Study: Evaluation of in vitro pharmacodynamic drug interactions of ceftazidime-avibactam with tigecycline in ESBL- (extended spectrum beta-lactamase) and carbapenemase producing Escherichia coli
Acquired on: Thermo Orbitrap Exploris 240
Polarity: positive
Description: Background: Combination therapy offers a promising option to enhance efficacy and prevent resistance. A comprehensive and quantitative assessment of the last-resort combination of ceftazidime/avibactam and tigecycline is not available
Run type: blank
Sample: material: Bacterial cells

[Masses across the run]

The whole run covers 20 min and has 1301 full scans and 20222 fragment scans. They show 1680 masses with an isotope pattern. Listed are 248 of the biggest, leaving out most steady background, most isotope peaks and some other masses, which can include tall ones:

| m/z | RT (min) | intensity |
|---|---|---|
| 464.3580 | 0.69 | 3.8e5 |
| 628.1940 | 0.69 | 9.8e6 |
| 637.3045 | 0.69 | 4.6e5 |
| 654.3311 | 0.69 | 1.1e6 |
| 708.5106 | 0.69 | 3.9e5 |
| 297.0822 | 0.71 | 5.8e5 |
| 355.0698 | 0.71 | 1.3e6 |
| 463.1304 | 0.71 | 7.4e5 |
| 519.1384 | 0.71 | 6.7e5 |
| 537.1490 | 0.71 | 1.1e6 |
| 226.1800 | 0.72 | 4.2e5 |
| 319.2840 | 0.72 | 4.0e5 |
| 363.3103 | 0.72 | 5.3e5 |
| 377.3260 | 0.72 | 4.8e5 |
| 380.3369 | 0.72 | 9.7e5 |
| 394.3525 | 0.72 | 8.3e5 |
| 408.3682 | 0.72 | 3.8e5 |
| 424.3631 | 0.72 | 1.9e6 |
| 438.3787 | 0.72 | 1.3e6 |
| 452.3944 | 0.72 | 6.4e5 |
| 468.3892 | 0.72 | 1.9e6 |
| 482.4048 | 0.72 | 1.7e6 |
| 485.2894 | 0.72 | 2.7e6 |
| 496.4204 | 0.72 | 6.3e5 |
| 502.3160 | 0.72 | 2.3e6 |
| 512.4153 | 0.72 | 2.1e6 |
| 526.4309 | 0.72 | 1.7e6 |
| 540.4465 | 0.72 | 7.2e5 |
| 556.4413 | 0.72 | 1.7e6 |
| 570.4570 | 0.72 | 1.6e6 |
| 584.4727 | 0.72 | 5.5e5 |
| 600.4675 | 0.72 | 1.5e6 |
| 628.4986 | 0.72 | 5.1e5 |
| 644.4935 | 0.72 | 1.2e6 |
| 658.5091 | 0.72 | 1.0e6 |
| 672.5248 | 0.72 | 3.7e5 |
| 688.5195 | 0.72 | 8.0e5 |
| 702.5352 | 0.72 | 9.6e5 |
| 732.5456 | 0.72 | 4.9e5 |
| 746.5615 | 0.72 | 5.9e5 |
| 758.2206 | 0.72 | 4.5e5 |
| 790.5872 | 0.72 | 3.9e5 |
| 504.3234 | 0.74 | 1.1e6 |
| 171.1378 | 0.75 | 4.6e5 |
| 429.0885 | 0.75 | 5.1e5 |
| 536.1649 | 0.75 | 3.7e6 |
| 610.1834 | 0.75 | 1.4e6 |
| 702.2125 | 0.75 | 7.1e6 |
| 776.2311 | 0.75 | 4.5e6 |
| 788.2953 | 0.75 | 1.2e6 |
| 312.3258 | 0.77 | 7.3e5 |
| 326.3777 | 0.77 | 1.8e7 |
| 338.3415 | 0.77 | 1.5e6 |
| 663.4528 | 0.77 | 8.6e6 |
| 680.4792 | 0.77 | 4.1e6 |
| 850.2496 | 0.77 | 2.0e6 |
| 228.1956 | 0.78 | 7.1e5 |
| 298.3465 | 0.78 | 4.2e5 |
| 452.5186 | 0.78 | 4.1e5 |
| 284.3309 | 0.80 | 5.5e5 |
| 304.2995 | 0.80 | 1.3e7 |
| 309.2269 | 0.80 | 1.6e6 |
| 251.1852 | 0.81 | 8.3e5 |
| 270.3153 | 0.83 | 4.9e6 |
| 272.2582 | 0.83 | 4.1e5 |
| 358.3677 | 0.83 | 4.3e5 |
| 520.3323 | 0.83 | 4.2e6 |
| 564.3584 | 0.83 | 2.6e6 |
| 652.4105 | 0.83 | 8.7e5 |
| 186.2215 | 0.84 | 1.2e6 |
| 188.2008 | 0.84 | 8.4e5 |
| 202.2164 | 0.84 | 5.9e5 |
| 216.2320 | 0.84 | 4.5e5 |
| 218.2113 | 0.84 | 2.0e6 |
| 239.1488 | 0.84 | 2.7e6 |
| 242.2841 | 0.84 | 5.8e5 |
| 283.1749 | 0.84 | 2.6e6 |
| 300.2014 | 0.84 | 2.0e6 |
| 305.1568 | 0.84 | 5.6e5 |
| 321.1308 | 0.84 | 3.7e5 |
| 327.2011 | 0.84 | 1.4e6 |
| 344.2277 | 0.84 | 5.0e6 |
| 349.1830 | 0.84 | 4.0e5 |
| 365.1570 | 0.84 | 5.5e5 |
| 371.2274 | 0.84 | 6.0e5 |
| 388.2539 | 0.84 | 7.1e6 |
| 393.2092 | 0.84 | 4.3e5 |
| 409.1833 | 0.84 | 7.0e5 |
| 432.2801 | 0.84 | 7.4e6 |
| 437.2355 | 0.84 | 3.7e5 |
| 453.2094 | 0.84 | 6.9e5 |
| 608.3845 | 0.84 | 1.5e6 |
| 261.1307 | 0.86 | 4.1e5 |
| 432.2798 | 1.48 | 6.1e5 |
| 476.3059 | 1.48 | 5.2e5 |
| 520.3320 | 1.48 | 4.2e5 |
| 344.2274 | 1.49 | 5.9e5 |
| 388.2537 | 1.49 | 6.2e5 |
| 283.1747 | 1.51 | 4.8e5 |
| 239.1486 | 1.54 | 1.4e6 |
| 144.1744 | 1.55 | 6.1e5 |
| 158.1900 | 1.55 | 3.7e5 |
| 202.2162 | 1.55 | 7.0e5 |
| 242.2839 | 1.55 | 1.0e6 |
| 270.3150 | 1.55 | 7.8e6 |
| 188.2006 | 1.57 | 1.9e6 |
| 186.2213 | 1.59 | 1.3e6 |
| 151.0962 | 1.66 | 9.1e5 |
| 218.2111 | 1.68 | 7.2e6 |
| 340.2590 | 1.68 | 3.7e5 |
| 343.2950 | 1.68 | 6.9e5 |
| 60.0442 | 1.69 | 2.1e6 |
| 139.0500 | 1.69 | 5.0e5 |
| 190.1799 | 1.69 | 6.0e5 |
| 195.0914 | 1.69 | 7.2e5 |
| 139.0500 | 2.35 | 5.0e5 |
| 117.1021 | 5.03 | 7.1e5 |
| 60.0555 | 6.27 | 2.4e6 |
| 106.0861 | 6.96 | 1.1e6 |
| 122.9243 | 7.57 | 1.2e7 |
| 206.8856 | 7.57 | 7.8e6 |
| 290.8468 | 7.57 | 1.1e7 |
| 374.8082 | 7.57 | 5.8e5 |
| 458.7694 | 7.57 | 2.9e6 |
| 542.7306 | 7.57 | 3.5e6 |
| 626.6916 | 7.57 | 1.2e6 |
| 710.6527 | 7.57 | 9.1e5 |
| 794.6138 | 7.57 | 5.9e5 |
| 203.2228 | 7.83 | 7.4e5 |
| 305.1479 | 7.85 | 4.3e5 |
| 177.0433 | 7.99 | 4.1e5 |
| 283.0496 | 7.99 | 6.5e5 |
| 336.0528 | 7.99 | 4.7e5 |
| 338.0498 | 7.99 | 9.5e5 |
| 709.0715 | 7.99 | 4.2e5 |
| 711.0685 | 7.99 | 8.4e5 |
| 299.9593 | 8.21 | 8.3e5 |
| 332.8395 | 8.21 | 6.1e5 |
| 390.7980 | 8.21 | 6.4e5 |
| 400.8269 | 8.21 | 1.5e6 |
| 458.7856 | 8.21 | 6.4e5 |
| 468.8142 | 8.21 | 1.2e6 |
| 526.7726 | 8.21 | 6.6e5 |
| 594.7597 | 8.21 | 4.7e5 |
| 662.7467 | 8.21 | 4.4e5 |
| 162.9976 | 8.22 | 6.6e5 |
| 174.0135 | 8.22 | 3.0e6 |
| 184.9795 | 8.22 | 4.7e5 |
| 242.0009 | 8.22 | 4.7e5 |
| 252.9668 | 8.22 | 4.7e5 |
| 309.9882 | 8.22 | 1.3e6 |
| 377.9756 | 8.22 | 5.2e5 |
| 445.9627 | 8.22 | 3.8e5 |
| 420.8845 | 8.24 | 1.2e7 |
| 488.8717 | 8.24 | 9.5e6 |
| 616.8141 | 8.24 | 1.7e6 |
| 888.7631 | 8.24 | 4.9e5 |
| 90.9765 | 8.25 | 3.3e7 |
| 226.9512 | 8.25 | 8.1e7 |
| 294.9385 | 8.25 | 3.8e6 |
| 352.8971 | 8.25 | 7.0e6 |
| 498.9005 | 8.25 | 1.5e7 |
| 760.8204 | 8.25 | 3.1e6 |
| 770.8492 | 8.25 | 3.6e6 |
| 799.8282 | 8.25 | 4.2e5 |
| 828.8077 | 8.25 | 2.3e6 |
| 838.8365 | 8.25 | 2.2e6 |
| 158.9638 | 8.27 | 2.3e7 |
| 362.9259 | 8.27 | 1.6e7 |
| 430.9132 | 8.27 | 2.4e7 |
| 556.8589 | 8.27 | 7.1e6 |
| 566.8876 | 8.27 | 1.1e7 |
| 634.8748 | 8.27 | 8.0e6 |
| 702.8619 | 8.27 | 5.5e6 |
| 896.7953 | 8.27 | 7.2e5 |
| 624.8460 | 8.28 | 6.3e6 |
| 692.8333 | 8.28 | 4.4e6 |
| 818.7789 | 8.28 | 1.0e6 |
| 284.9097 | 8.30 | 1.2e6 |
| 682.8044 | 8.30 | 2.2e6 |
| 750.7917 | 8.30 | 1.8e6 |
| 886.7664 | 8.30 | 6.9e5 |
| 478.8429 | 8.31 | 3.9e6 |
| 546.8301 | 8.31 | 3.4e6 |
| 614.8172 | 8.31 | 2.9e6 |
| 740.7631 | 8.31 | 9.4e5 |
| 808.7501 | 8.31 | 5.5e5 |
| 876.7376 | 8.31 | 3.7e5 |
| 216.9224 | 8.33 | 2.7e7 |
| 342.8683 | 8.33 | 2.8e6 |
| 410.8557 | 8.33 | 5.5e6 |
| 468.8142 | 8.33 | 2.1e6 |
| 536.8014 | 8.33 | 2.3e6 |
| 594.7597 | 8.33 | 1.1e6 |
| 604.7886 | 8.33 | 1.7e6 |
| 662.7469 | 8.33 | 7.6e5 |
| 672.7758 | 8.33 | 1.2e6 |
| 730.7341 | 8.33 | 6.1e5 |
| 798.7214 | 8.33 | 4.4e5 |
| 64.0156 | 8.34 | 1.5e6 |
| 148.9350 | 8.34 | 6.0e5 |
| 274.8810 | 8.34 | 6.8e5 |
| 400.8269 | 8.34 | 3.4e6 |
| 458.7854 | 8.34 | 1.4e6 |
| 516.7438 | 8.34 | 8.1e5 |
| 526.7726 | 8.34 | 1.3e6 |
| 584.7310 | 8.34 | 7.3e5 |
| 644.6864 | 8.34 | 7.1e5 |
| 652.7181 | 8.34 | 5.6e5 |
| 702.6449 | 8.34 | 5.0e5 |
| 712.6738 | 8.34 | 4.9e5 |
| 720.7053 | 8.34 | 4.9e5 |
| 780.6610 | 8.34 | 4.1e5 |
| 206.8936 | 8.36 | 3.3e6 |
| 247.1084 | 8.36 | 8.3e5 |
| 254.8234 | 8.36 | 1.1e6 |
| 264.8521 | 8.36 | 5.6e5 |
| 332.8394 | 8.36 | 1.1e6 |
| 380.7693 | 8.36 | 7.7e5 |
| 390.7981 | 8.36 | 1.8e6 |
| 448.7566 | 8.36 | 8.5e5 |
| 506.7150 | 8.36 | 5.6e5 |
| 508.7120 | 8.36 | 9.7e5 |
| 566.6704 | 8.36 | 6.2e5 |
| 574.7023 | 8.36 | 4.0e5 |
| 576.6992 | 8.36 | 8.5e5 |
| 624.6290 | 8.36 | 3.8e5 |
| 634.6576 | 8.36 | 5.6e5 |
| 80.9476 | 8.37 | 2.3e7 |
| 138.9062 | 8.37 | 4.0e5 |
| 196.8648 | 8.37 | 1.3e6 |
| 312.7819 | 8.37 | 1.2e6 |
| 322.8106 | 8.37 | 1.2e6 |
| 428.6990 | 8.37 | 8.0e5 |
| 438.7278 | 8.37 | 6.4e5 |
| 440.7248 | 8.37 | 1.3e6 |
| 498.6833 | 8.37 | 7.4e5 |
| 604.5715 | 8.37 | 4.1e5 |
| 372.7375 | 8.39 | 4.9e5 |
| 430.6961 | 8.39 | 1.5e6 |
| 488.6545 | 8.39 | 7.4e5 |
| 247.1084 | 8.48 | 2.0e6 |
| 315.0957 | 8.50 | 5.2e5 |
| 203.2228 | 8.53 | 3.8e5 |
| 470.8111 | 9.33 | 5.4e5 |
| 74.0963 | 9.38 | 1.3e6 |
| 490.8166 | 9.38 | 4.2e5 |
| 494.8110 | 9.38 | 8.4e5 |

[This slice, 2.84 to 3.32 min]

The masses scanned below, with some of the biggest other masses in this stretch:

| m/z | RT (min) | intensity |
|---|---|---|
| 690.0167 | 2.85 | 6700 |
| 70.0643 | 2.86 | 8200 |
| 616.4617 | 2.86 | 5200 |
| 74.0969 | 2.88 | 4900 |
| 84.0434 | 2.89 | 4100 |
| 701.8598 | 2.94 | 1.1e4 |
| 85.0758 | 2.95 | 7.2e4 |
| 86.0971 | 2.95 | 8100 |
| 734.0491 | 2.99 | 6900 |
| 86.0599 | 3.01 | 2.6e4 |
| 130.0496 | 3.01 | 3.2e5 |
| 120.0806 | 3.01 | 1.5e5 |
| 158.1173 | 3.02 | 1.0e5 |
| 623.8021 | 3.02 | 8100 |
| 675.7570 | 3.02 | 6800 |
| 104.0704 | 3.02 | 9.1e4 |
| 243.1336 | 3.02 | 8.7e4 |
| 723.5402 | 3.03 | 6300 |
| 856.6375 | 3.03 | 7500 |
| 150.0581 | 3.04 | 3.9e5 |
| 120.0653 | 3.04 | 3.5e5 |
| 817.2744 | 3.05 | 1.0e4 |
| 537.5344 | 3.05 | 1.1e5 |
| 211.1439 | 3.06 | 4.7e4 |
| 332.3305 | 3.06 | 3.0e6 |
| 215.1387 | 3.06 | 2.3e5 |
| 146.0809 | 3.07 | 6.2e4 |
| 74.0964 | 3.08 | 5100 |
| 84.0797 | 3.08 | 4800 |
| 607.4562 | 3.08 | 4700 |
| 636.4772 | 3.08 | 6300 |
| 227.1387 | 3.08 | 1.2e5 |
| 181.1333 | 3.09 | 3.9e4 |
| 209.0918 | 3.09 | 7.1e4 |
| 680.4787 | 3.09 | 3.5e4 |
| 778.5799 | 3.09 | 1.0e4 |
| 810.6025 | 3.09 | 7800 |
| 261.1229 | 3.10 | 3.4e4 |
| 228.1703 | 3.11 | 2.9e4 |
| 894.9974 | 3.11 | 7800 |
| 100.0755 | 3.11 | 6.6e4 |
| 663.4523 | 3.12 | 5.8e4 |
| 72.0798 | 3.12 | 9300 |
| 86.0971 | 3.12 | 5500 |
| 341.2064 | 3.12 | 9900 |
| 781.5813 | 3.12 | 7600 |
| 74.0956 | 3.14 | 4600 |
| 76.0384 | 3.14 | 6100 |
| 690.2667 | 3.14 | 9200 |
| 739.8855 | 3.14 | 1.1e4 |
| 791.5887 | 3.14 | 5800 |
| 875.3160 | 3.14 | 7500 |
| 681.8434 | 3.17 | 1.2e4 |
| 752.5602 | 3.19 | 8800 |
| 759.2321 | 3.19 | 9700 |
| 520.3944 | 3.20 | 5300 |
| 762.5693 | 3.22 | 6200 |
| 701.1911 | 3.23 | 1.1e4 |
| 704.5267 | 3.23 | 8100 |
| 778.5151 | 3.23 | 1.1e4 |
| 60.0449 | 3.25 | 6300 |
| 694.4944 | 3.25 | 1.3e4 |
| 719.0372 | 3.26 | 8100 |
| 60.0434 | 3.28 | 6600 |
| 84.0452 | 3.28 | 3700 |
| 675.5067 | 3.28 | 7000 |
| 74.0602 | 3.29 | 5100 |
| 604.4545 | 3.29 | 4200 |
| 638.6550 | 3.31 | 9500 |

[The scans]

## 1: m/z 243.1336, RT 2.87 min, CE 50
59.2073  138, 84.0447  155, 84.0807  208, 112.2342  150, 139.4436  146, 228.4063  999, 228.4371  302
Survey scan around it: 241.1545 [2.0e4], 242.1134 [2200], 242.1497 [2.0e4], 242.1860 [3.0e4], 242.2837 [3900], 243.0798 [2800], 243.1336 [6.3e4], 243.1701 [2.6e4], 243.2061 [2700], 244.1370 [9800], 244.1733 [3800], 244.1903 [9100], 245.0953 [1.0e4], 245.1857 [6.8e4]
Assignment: Ion formula C11H19N2O4+; adduct and structure open. A better scan would help confirm this. Some main peaks are unassigned, so the spectrum may be mixed.

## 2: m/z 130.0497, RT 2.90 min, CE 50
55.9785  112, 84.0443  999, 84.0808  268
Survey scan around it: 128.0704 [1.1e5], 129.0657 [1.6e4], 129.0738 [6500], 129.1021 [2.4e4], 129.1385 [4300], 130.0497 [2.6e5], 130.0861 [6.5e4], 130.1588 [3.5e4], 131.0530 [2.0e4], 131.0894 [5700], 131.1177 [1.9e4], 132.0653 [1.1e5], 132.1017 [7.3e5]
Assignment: Ion formula C5H8NO3+; adduct and structure open. (p = 1.00)

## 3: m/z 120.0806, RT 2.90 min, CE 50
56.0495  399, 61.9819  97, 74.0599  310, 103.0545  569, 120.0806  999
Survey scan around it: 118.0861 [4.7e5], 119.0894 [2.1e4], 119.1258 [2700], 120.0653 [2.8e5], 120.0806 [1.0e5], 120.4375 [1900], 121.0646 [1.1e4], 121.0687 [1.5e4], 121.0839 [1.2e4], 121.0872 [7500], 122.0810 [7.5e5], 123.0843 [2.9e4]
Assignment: Ion formula C8H10N+; adduct and structure open. (p = 0.98)

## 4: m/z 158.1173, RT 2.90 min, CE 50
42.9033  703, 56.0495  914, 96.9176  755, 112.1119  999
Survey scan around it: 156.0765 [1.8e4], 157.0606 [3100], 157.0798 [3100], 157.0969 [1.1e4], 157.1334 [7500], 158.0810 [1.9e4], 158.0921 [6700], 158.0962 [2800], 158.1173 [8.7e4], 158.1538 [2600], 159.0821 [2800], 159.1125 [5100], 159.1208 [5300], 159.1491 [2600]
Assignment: Ion formula C8H16NO2+; adduct and structure open. (p = 0.99) Class: Carboxylic acids and derivatives.

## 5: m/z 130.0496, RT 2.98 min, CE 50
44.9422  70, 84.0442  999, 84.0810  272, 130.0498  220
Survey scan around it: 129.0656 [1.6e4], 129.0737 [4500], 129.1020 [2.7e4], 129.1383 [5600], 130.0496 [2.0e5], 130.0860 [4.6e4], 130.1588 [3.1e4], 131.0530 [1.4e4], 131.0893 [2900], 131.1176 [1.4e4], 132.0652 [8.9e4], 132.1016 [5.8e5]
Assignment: Ion formula C5H8NO3+; adduct and structure open. (p = 1.00)

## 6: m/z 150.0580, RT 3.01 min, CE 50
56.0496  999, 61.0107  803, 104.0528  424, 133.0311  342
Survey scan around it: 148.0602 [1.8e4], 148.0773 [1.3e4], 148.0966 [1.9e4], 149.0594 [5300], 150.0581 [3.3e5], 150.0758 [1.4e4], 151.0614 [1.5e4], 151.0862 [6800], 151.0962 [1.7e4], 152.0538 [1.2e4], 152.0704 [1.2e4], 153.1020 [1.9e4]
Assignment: Best structure, with high confidence: Methionine, CSCCC(N)C(=O)O (C5H11NO2S, [M+H]+). (p = 0.91). Class: Carboxylic acids and derivatives.
Candidates for C5H11NO2S [M+H]+, with the chance of each: Methionine, CSCCC(N)C(=O)O (91%) | not listed (9%)

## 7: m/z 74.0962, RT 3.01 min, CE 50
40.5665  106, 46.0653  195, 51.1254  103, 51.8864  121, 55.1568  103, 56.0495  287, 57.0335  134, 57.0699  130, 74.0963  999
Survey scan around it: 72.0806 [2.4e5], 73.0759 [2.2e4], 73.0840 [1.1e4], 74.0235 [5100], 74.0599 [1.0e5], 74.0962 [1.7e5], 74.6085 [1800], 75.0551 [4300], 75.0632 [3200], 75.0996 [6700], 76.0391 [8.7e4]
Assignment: Losses from the precursor: NH3 to 57.0699, C2H4 to 46.0653. Ion formula C4H12N+; adduct and structure open.

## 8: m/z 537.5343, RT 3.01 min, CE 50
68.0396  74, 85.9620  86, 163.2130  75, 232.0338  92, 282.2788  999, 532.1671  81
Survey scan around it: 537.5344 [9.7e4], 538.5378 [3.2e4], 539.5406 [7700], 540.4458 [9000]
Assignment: Tentative composition C34H69N2O2+. (p = 0.65)

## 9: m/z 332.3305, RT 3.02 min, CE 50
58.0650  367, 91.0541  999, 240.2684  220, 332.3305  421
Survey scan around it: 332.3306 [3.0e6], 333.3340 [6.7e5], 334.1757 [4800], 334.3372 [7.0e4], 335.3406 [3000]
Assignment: [M]+ of C23H42N: Benzyl-dimethyl-tetradecylammonium, CCCCCCCCCCCCCC[N+](C)(C)Cc1ccccc1, or an isomer much like it. (p = 0.97) Class: Benzene and substituted derivatives.

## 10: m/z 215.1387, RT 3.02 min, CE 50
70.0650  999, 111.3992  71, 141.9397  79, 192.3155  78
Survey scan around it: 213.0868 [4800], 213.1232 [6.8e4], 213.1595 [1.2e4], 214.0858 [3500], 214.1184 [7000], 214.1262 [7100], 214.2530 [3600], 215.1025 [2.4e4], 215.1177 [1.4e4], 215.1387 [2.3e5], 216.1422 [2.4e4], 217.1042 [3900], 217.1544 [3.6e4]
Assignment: [M+H]+ of C10H18N2O3; probably H-Pro-Val-OH, CC(C)C(NC(=O)C1CCCN1)C(=O)O or a near isomer. (p = 0.73) Class: Carboxylic acids and derivatives. A better scan would help confirm this.

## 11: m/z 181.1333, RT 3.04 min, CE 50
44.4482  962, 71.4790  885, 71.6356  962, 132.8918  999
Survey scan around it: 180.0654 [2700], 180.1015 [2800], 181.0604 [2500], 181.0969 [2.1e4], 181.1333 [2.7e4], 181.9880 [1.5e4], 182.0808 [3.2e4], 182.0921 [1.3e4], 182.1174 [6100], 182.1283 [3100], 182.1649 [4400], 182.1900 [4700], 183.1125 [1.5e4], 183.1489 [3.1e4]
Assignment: Tentative composition C10H17N2O+. Possibly formed in the source. Some main peaks are unassigned, so the spectrum may be mixed.

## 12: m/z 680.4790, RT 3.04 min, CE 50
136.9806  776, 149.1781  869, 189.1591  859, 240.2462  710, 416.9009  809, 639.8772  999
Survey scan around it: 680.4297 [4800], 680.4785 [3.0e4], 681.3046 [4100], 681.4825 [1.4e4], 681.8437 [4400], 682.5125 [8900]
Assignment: Tentative composition C42H67NO4P+. Another ion of the same compound would help confirm this. Some main peaks are unassigned, so the spectrum may be mixed.

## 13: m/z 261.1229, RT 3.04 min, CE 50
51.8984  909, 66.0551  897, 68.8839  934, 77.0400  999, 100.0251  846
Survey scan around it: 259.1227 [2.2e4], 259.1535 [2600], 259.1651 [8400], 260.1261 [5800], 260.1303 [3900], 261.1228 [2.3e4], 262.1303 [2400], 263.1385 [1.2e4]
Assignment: Ion formula C14H17N2O3+; adduct and structure open. A better scan would help confirm this. Some main peaks are unassigned, so the spectrum may be mixed.

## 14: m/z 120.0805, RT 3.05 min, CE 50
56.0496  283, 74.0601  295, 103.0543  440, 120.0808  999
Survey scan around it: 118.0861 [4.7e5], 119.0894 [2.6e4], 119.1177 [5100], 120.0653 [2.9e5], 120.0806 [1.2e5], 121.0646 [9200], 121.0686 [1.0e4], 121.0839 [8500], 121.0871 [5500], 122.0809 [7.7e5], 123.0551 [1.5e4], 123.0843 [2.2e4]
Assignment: Ion formula C8H10N+; adduct and structure open. Possibly formed in the source. (p = 0.98)

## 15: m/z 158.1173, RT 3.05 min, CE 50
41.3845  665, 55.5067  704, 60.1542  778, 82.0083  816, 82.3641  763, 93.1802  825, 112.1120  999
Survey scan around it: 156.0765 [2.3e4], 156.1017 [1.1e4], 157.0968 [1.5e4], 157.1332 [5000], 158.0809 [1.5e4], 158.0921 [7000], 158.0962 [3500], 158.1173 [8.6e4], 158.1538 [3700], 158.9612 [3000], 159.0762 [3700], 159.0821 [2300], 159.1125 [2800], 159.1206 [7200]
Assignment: Losses from the precursor: CH2O2 to 112.1120. Ion formula C8H16NO2+; adduct and structure open. A better scan would help confirm this. Some main peaks are unassigned, so the spectrum may be mixed.

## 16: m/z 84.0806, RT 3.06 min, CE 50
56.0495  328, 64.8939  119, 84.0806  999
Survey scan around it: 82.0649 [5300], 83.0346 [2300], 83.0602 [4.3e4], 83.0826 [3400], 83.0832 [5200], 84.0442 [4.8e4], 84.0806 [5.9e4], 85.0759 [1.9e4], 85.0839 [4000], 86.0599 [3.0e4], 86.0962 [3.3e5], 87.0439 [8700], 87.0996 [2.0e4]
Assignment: Ion formula C5H10N+; adduct and structure open. (p = 1.00)

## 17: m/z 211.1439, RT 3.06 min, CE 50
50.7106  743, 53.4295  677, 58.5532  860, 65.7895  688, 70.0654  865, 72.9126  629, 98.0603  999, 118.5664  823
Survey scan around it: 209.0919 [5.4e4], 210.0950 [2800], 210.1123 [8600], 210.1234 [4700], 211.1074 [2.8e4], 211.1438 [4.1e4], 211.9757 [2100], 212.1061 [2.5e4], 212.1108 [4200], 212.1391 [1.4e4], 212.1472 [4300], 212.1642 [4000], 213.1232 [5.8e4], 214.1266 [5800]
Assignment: Ion C11H19N2O2+, likely [M+H]+ of C11H18N2O2; structure open. Some main peaks are unassigned, so the spectrum may be mixed.

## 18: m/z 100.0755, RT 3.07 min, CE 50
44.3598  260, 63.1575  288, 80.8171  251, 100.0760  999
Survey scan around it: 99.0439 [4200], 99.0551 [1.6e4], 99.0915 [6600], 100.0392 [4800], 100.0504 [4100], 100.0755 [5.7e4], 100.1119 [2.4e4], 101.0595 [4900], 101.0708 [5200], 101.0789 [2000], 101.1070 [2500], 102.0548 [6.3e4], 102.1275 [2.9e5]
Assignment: Ion formula C5H10NO+; adduct and structure open. A better scan would help confirm this.

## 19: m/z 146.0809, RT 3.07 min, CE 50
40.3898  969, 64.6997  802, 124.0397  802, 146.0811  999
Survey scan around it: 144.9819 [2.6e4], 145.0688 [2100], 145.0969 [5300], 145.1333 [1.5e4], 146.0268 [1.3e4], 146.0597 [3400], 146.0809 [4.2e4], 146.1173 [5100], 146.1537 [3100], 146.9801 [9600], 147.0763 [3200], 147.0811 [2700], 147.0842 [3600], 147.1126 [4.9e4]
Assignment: Ion formula C6H12NO3+; adduct and structure open. Another ion of the same compound would help confirm this. Some main peaks are unassigned, so the spectrum may be mixed.

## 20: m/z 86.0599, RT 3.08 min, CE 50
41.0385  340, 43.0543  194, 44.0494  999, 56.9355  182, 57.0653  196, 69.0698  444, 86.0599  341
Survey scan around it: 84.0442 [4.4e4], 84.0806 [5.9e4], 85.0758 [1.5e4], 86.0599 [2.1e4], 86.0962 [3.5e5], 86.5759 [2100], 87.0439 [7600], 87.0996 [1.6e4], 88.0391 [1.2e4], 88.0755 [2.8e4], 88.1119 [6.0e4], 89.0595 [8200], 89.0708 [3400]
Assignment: Losses from the precursor: C2H2O to 44.0494, CH3NO to 41.0385. Ion C4H8NO+, likely [M+H]+ of C4H7NO; structure open. (p = 0.84) The spectrum may be mixed.

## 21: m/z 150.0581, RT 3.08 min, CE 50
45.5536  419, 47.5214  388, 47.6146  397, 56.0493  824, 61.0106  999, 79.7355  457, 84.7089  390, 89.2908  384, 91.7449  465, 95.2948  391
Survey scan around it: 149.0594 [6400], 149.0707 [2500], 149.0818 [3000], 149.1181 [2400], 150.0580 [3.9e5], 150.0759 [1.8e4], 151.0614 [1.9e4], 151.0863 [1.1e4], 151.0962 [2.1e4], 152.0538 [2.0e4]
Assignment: [M+H]+ of C5H11NO2S; probably Methionine, CSCCC(N)C(=O)O or a near isomer. Some main peaks are unassigned, so the spectrum may be mixed.

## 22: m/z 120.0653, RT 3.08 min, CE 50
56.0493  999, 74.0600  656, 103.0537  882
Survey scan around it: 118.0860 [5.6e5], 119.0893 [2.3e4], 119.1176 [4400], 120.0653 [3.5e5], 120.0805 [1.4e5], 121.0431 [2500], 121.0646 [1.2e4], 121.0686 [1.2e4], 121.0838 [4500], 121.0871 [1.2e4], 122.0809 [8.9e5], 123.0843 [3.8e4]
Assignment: Ion C4H10NO3+, likely [M+H]+ of C4H9NO3; structure open. (p = 0.99). Class: Carboxylic acids and derivatives.
Candidates for C4H9NO3 [M+H]+, with the chance of each: threonine, CC(O)C(N)C(=O)O (33%) | Homoserine, NC(CCO)C(=O)O (6%) | not listed (61%)

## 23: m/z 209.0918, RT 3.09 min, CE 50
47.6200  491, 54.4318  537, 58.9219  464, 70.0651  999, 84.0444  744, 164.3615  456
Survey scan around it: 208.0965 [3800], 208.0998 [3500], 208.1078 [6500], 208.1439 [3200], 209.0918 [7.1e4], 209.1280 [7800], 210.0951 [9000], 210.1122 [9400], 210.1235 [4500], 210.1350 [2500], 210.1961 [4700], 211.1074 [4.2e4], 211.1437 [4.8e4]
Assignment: Ion formula C10H13N2O3+; adduct and structure open. Some main peaks are unassigned, so the spectrum may be mixed.

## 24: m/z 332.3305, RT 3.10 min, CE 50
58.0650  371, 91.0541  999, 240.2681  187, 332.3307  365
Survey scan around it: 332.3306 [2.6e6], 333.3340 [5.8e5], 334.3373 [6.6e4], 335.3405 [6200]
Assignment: Ion formula C23H42N+; adduct and structure open. (p = 1.00) Class: Benzene and substituted derivatives.

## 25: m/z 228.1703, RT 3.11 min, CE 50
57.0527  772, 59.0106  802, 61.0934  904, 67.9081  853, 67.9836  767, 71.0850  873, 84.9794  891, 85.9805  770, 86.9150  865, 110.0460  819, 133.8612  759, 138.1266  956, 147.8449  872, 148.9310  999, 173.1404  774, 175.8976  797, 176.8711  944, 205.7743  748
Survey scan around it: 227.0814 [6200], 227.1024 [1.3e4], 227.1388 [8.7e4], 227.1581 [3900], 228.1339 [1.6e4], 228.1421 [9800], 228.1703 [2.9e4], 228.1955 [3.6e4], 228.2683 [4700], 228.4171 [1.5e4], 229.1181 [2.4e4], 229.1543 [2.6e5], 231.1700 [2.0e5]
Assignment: Ion formula C11H22N3O2+; adduct and structure open. A better scan would help confirm this. Some main peaks are unassigned, so the spectrum may be mixed. The spectrum may be mixed.

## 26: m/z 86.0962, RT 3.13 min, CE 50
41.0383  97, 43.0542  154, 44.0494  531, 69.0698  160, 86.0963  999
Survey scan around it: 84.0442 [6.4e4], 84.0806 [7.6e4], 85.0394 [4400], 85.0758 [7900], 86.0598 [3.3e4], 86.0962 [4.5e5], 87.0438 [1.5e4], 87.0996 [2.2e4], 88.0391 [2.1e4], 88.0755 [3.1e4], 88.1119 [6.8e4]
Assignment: Ion formula C5H12N+; adduct and structure open. Possibly formed in the source. (p = 1.00)

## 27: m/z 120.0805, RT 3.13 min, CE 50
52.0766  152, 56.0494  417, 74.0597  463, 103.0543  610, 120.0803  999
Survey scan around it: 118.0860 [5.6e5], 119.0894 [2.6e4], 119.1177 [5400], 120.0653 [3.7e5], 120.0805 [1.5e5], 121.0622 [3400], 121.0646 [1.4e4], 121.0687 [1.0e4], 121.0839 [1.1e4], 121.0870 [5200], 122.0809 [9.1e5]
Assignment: Ion formula C8H10N+; adduct and structure open. (p = 0.98)

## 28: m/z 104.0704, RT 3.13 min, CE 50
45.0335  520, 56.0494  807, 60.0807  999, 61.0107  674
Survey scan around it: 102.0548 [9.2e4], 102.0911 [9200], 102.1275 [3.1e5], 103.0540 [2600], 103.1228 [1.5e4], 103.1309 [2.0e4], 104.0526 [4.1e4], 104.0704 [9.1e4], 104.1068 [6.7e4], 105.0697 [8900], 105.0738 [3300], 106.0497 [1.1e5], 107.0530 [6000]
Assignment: Ion C4H10NO2+, likely [M+H]+ of C4H9NO2; structure open. (p = 0.97)

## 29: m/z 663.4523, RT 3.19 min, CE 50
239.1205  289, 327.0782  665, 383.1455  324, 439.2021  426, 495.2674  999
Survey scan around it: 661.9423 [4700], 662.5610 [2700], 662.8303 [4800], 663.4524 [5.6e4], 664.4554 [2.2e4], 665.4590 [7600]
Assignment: Ion formula C42H64O4P+; adduct and structure open. (p = 0.98). Class: Organic phosphoric acids and derivatives.
Candidates for C42H63O4P [M+H]+, with the chance of each: Tris(2,4-di-tert-butylphenyl)phosphate, CC(C)(C)c1ccc(OP(=O)(Oc2ccc(C(C)(C)C)cc2C(C)(C)C)Oc2ccc(C(C)(C)C)cc2C(C)(C)C)c(C(C)(C)C)c1 (18%) | tris[2-(2,4,4-trimethylpentan-2-yl)phenyl] phosphate, CC(C)(C)CC(C)(C)c1ccccc1OP(=O)(Oc1ccccc1C(C)(C)CC(C)(C)C)Oc1ccccc1C(C)(C)CC(C)(C)C (3%) | not listed (79%)

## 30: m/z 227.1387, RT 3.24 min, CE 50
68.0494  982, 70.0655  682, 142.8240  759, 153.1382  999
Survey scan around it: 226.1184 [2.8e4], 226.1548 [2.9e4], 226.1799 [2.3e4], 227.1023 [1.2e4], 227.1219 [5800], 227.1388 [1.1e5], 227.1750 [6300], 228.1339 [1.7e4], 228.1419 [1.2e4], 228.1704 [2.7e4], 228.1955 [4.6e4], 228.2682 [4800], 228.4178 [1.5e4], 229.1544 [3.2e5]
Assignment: Ion formula C11H19N2O3+; adduct and structure open. (p = 0.96)

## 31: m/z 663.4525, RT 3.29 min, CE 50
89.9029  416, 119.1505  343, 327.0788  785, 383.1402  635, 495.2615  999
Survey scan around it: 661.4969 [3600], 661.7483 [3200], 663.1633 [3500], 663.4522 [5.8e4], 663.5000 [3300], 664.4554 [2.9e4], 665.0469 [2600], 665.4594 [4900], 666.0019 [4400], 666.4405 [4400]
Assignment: Ion formula C42H64O4P+; adduct and structure open.

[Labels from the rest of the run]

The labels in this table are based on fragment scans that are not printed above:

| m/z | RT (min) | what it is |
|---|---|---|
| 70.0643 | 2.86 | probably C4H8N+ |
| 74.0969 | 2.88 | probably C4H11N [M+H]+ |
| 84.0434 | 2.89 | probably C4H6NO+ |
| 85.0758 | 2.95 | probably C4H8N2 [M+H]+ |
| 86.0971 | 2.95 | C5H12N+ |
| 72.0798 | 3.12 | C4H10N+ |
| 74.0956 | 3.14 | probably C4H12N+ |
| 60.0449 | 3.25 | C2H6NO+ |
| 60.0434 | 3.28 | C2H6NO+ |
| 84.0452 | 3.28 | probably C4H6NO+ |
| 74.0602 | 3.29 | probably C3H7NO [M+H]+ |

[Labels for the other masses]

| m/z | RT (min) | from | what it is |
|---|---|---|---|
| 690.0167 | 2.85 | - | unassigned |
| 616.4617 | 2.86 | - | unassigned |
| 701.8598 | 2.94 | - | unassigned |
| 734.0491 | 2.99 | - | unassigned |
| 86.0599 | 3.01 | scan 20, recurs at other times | probably C4H7NO [M+H]+ (the spectrum may be mixed) (perhaps background, or a peak's tail) |
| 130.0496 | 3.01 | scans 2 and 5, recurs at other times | C5H8NO3+ (perhaps background, or a peak's tail) |
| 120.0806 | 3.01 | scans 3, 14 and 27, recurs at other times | C8H10N+ (perhaps background, or a peak's tail) |
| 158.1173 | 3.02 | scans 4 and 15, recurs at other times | C8H16NO2+ (perhaps background, or a peak's tail) |
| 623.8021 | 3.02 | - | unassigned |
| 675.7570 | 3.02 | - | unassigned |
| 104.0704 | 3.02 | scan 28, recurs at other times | probably C4H9NO2 [M+H]+ (perhaps background, or a peak's tail) |
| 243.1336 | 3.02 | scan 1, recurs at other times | probably C11H19N2O4+ (the spectrum may be mixed) (perhaps background, or a peak's tail) |
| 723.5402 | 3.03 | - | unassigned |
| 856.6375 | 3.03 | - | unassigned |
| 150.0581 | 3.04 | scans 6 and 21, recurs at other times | Methionine, C5H11NO2S [M+H]+ (perhaps background, or a peak's tail) |
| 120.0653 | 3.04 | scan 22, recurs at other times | probably C4H9NO3 [M+H]+ (perhaps background, or a peak's tail) |
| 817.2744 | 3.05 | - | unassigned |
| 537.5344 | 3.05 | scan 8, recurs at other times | tentatively C34H69N2O2+ (perhaps background, or a peak's tail) |
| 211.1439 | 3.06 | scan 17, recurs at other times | probably C11H18N2O2 [M+H]+ (the spectrum may be mixed) (perhaps background, or a peak's tail) |
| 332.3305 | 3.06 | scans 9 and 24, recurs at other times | Benzyl-dimethyl-tetradecylammonium or an isomer, C23H42N [M]+, usually a lab contaminant (perhaps background, or a peak's tail) |
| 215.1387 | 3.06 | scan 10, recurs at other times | likely H-Pro-Val-OH or an isomer, C10H18N2O3 [M+H]+ (perhaps background, or a peak's tail) |
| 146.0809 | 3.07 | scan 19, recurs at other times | probably C6H12NO3+ (the spectrum may be mixed) (perhaps background, or a peak's tail) |
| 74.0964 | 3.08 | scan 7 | probably C4H12N+ |
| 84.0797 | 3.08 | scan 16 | C5H10N+ |
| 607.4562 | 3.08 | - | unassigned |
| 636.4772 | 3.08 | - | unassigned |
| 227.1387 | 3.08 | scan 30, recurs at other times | C11H19N2O3+ (perhaps background, or a peak's tail) |
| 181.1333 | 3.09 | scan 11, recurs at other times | tentatively C10H17N2O+ (the spectrum may be mixed) (perhaps background, or a peak's tail) |
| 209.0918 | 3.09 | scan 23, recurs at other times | probably C10H13N2O3+ (the spectrum may be mixed) (perhaps background, or a peak's tail) |
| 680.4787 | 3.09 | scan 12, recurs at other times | tentatively C42H67NO4P+ (the spectrum may be mixed) (perhaps background, or a peak's tail) |
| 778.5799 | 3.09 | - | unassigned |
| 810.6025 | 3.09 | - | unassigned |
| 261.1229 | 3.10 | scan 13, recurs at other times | probably C14H17N2O3+ (the spectrum may be mixed) (perhaps background, or a peak's tail) |
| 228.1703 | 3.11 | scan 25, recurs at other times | probably C11H22N3O2+ (the spectrum may be mixed) (perhaps background, or a peak's tail) |
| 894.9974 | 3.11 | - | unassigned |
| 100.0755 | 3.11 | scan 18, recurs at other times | probably C5H10NO+ (perhaps background, or a peak's tail) |
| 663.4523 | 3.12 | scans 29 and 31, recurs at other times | C42H64O4P+ (perhaps background, or a peak's tail) |
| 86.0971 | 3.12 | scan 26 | C5H12N+ |
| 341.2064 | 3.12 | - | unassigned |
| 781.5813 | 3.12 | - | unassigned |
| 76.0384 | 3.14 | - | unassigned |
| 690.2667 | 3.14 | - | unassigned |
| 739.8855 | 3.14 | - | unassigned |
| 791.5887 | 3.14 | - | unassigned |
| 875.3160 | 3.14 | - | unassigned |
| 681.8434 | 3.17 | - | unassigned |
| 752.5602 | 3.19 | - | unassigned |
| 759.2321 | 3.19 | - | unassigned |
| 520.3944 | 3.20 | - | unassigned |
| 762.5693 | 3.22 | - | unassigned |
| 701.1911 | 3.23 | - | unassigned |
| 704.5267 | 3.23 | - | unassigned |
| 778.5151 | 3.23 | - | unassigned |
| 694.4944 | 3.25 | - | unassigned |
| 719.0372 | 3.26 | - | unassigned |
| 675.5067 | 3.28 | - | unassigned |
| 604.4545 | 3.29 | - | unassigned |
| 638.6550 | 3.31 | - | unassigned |